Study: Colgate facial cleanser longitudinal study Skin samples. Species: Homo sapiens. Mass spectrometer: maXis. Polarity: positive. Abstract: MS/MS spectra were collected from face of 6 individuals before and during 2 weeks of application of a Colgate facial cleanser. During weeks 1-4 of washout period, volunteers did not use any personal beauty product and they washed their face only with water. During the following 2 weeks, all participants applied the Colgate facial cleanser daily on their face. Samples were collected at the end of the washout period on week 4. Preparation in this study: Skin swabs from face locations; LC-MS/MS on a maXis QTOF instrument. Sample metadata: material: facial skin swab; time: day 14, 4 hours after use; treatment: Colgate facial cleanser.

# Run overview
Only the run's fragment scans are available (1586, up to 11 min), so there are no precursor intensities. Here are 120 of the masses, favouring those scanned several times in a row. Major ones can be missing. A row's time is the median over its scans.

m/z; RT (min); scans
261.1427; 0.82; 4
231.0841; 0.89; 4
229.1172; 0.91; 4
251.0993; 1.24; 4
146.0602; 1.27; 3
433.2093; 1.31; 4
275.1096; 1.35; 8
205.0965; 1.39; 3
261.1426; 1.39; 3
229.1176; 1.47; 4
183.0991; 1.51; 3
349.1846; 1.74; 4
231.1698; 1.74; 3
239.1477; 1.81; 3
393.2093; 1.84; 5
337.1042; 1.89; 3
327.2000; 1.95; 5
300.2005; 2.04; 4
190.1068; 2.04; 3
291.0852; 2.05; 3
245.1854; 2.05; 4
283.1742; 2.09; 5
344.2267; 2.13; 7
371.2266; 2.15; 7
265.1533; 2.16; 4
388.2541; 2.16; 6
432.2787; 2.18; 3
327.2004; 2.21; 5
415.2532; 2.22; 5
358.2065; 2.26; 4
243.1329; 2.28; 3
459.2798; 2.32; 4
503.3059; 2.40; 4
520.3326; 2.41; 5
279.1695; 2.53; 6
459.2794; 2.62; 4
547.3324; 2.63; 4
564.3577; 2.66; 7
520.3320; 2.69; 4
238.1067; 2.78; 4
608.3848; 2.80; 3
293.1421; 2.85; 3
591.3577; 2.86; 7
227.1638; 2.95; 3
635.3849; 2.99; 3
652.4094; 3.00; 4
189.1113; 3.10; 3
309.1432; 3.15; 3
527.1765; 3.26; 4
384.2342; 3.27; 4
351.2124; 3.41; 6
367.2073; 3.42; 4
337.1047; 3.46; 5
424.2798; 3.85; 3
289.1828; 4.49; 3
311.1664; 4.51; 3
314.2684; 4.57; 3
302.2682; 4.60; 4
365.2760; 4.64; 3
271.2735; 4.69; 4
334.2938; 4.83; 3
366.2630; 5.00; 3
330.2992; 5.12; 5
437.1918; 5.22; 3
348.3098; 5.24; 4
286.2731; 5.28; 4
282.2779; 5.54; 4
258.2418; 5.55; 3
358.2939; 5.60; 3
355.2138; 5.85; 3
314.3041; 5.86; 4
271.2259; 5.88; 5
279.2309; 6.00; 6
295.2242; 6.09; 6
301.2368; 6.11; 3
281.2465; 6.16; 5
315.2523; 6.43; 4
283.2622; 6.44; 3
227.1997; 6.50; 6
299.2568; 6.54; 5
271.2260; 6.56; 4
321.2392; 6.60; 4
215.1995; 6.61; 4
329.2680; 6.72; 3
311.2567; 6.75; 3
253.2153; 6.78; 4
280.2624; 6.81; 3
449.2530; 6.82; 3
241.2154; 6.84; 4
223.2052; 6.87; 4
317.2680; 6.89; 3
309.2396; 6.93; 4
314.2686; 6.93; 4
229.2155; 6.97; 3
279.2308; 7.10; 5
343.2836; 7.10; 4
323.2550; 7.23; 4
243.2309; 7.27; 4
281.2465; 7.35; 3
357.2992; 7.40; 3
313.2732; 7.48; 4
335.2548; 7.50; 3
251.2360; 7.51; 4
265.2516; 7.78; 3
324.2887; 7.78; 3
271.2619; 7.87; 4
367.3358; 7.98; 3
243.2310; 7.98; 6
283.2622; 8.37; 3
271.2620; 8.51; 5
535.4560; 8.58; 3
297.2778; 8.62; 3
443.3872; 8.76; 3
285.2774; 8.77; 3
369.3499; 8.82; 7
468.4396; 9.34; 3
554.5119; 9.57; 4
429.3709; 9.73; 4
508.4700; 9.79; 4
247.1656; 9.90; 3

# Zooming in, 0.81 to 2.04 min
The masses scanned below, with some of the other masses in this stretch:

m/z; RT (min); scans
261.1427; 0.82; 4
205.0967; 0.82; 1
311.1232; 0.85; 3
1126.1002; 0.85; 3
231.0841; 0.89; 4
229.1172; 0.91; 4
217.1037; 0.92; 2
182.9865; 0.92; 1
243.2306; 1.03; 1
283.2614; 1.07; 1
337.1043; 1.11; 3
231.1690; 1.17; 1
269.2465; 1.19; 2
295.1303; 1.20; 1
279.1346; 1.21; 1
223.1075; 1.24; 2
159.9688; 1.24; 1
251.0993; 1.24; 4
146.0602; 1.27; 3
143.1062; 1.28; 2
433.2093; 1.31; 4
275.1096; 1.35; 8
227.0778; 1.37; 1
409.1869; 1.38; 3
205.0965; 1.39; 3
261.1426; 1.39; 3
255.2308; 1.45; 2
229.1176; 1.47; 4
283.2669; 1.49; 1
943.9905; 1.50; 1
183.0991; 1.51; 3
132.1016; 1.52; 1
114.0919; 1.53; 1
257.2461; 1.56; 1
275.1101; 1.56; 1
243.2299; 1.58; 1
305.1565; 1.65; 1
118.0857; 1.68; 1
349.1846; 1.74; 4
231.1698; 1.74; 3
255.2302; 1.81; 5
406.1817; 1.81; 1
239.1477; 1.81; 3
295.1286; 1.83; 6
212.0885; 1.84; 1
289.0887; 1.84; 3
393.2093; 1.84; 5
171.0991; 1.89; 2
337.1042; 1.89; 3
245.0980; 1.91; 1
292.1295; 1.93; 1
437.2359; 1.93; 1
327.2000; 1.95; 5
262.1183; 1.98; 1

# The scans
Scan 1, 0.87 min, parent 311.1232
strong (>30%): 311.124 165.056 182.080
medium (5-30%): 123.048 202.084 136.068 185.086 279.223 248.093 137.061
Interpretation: Tentatively Glutamyltyrosine, NC(CCC(=O)NC(Cc1ccc(O)cc1)C(=O)O)C(=O)O (C14H18N2O6, [M+H]+).

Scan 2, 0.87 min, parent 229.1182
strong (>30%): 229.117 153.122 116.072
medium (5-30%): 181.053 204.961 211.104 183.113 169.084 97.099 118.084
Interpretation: Composition C10H17N2O4+; not identified further. A better scan would help confirm this.

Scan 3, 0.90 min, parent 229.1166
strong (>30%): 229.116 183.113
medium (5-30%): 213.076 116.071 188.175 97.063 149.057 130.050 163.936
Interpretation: Tentatively Pyroglutamylvaline, CC(C)C(NC(=O)C1CCC(=O)N1)C(=O)O or a related isomer (C10H16N2O4, [M+H]+). A better scan would help confirm this. Confidence 0.50.
Peaks: 229.116: C10H17N2O4+ (precursor) | 183.113: C9H15N2O2+ | 130.050: C5H8NO3+ | 116.071: C5H10NO2+ | 97.063: C6H9O+
Chance of each structure for C10H16N2O4 [M+H]+: Pyroglutamylvaline, CC(C)C(NC(=O)C1CCC(=O)N1)C(=O)O: 0.19 | Hydroxyprolyl-Proline, O=C(O)C1CCCN1C(=O)C1CC(O)CN1: 0.04 | other: 0.77

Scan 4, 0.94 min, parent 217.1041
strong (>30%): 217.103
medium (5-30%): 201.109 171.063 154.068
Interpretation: Ion formula probably C8H18NaO5+.

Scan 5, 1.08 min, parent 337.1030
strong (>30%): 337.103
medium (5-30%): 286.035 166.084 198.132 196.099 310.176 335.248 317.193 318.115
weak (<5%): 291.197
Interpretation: Ion formula probably C18H18NaO5+. Another ion of the same compound would help confirm this.

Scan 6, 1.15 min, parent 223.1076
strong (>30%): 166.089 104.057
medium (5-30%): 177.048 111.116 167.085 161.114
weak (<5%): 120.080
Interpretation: Ion C11H15N2O3+, likely [M+H]+ of C11H14N2O3; structure open.

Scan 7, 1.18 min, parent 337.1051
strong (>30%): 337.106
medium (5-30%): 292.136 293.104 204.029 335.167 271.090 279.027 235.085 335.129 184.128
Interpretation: Ion formula probably C18H18NaO5+. Another ion of the same compound would help confirm this. Some main peaks are unassigned, so the spectrum may be mixed.

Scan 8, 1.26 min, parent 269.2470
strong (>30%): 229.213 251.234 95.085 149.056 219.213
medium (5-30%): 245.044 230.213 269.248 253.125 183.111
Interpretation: Ion C17H33O2+, likely [M+H]+ of C17H32O2; structure open. Some main peaks are unassigned, so the spectrum may be mixed.

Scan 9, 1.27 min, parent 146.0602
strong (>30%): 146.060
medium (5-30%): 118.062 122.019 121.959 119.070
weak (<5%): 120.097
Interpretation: Ion formula probably C9H8NO+.

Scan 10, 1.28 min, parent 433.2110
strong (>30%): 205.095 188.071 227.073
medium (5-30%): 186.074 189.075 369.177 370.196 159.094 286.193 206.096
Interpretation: Ion formula probably C21H29N4O6+. A better scan would help confirm this. Confidence 0.73.
Peaks: 205.095: C11H13N2O2+ | 188.071: C11H10NO2+ | 186.074: C8H12NO4+

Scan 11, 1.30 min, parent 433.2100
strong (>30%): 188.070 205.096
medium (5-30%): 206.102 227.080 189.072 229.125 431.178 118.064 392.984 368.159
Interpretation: Ion formula probably C21H29N4O6+. A better scan would help confirm this. Confidence 0.52.
Peaks: 368.159: C20H22N3O4+ | 227.080: C13H11N2O2+ | 206.102: C8H16NO5+ | 205.096: C11H13N2O2+ | 188.070: C11H10NO2+ | 118.064: C8H8N+

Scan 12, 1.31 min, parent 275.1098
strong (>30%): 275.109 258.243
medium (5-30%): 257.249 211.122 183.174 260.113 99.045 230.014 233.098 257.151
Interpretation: Precursor loses C2H2O to 233.098. Fragments with one fitting formula: 99.045 C5H7O2+.

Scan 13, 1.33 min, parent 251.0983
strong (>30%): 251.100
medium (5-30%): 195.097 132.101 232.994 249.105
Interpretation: Ion formula probably C10H16N2NaO4+. Another ion of the same compound would help confirm this.

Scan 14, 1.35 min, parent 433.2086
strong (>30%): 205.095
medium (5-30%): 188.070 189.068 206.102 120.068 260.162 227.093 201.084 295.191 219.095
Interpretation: Ion C21H29N4O6+, likely [M+H]+ of C21H28N4O6; structure open. A better scan would help confirm this. Confidence 0.88.
Peaks: 219.095: C8H15N2O5+ | 206.102: C8H16NO5+ | 205.095: C11H13N2O2+ | 189.068: C15H9+ | 188.070: C11H10NO2+

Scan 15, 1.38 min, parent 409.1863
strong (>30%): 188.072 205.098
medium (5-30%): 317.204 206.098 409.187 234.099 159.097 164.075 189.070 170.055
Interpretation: Ion formula probably C22H25N4O4+. A better scan would help confirm this.

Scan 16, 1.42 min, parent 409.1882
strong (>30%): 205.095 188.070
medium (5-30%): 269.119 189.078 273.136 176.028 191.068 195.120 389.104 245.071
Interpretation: Ion formula probably C22H25N4O4+. A better scan would help confirm this. Confidence 0.72.
Peaks: 273.136: C19H17N2+ | 245.071: C16H9N2O+ | 205.095: C11H13N2O2+ | 188.070: C11H10NO2+

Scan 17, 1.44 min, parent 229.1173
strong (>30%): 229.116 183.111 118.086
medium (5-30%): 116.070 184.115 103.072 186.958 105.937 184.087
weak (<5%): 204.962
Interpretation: Ion C10H17N2O4+, likely [M+H]+ of C10H16N2O4; structure open. A better scan would help confirm this. Confidence 0.84.
Peaks: 229.116: C10H17N2O4+ (precursor) | 183.111: C9H15N2O2+ | 118.086: C5H12NO2+ | 116.070: C5H10NO2+
Chance of each structure for C10H16N2O4 [M+H]+: Pyroglutamylvaline, CC(C)C(NC(=O)C1CCC(=O)N1)C(=O)O: 0.11 | other: 0.89

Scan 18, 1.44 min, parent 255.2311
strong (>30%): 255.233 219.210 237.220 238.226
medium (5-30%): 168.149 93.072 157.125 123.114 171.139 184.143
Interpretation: Precursor loses H2O to 237.220, 2 H2O to 219.210.

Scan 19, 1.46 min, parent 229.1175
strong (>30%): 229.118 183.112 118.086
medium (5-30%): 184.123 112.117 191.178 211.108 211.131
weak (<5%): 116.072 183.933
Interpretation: Ion C10H17N2O4+, likely [M+H]+ of C10H16N2O4; structure open. A better scan would help confirm this. Confidence 0.87.
Peaks: 229.118: C10H17N2O4+ (precursor) | 211.108: C10H15N2O3+ | 183.112: C9H15N2O2+ | 118.086: C5H12NO2+
Chance of each structure for C10H16N2O4 [M+H]+: Pyroglutamylvaline, CC(C)C(NC(=O)C1CCC(=O)N1)C(=O)O: 0.28 | 3-(3,6-dioxo-5-propan-2-ylpiperazin-2-yl)propanoic acid, CC(C)C1NC(=O)C(CCC(=O)O)NC1=O: 0.10 | other: 0.62

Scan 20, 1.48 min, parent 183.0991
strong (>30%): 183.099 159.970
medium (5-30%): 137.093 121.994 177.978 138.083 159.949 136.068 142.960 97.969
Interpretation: Ion formula probably C6H11N6O+. A better scan would help confirm this.

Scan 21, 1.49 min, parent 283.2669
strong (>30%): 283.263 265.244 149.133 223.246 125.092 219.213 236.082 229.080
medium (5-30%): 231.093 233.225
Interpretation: Precursor loses C2H4O2 to 223.246.

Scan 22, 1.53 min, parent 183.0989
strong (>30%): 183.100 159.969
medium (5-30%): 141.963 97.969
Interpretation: Likely inorganic or metal-containing ion. Confidence 0.80.

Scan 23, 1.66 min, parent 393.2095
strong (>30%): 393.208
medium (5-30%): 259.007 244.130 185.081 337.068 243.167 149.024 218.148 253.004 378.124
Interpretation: Ion formula probably C16H34NaO9+. Another ion of the same compound would help confirm this.

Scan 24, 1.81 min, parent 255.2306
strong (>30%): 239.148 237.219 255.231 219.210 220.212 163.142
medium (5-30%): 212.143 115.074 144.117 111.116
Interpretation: Ion C16H31O2+, likely [M+H]+ of C16H30O2; structure open. Some main peaks are unassigned, so the spectrum may be mixed.

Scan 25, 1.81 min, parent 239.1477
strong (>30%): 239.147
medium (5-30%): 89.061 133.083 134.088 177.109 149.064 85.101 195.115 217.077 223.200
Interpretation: Ion formula probably C10H23O6+.

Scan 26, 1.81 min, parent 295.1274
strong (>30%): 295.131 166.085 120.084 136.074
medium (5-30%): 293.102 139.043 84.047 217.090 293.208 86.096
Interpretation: Precursor loses C5H7NO3 to 166.085. Fragments with one fitting formula: 86.096 C5H12N+. Often a marker: 86.096 (leucine or isoleucine immonium); isomers are possible.

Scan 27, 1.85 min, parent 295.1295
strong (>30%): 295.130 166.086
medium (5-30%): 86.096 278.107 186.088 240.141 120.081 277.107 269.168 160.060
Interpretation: Tentatively Glutamylphenylalanine, NC(CCC(=O)NC(Cc1ccccc1)C(=O)O)C(=O)O (C14H18N2O5, [M+H]+). Confidence 0.61.
Peaks: 295.130: C14H19N2O5+ (precursor) | 166.086: C9H12NO2+ | 160.060: C6H10NO4+ | 120.081: C8H10N+ | 86.096: C5H12N+
Chance of each structure for C14H18N2O5 [M+H]+: Glutamylphenylalanine, NC(CCC(=O)NC(Cc1ccccc1)C(=O)O)C(=O)O: 0.61 | CC(=O)NC(CO)C(=O)NC(Cc1ccccc1)C(=O)O: 0.04 | other: 0.35

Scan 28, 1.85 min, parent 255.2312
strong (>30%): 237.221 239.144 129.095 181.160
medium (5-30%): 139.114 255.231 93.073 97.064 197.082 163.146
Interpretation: Tentatively the lipid FA 16:1 (C16H30O2, [M+H]+). Some main peaks are unassigned, so the spectrum may be mixed.

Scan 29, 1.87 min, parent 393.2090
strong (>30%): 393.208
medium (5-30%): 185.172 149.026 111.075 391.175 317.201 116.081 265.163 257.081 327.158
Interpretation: Ion formula probably C16H34NaO9+. Another ion of the same compound would help confirm this.

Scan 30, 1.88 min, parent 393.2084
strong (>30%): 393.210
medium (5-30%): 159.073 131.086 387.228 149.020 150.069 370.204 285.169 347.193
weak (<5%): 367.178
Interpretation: Ion formula probably C16H34NaO9+. Another ion of the same compound would help confirm this.

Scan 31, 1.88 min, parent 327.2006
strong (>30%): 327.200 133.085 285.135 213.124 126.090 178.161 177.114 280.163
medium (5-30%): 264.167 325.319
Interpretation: Tentatively heptaethylene glycol, OCCOCCOCCOCCOCCOCCOCCO (C14H30O8, [M+H]+). Some main peaks are unassigned, so the spectrum may be mixed.

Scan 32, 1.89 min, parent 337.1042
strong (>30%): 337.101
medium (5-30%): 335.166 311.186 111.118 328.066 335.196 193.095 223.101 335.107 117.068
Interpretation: Composition C18H18NaO5+; not identified further. Another ion of the same compound would help confirm this.

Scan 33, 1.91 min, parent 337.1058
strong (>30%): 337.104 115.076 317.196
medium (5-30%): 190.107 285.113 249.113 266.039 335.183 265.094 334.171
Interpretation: Ion formula probably C18H18NaO5+. Another ion of the same compound would help confirm this.

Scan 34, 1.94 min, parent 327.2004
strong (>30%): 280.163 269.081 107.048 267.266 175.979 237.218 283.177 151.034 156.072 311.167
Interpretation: Ion formula probably C14H31O8+. A better scan would help confirm this. Some main peaks are unassigned, so the spectrum may be mixed.

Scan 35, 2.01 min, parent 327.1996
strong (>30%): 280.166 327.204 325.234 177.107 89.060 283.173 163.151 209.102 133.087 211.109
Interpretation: Fragments with one fitting formula: 89.060 C4H9O2+. Often a marker: 89.060 (polyethylene glycol unit); isomers are possible.

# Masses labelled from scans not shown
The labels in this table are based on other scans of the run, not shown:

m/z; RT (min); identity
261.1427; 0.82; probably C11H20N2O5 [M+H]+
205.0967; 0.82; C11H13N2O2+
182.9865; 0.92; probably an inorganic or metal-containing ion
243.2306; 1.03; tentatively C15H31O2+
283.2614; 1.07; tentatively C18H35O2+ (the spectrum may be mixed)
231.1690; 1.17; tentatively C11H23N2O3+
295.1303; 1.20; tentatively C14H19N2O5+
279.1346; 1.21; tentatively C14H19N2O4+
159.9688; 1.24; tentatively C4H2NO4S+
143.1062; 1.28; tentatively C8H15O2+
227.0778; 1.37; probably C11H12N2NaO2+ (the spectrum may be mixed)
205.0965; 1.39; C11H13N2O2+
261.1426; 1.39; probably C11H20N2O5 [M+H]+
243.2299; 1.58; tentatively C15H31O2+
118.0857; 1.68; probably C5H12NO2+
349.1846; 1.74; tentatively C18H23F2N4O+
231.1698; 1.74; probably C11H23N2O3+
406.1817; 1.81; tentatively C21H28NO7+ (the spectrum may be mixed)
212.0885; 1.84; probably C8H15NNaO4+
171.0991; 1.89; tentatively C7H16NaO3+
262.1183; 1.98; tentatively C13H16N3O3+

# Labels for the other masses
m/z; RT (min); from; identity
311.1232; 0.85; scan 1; tentatively Glutamyltyrosine, C14H18N2O6 [M+H]+
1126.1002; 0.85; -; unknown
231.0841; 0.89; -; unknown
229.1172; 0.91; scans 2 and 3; tentatively Pyroglutamylvaline or an isomer, C10H16N2O4 [M+H]+
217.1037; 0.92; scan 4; tentatively C8H18NaO5+
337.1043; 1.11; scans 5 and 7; tentatively C18H18NaO5+
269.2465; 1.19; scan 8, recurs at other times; probably C17H32O2 [M+H]+ (the spectrum may be mixed) (perhaps background, or a peak's tail)
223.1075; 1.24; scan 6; probably C11H14N2O3 [M+H]+
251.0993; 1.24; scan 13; tentatively C10H16N2NaO4+
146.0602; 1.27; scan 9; tentatively C9H8NO+
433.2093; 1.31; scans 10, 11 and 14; probably C21H28N4O6 [M+H]+
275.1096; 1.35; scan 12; unknown
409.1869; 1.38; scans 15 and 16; tentatively C22H25N4O4+
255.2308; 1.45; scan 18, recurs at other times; unknown (perhaps background, or a peak's tail)
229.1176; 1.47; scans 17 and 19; probably C10H16N2O4 [M+H]+
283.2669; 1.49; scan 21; unknown
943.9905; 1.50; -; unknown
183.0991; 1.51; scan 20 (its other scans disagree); tentatively C6H11N6O+
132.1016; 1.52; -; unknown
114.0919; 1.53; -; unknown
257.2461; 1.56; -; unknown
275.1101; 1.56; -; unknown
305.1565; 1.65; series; likely an ethoxylated polymer, in a series with steps of C2H4O
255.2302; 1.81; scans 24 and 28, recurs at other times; tentatively FA 16:1, C16H30O2 [M+H]+ (the spectrum may be mixed) (perhaps background, or a peak's tail)
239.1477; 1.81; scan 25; tentatively C10H23O6+, in a PEG-type series, so probably a contaminant
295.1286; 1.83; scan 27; tentatively Glutamylphenylalanine, C14H18N2O5 [M+H]+
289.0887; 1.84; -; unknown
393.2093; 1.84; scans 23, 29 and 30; tentatively C16H34NaO9+, in a PEG-type series, so probably a contaminant
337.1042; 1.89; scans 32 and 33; probably C18H18NaO5+
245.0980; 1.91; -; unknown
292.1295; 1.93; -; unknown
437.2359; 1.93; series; likely an ethoxylated polymer, in a series with steps of C2H4O
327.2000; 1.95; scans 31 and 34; tentatively heptaethylene glycol, C14H30O8 [M+H]+ (the spectrum may be mixed), usually a lab contaminant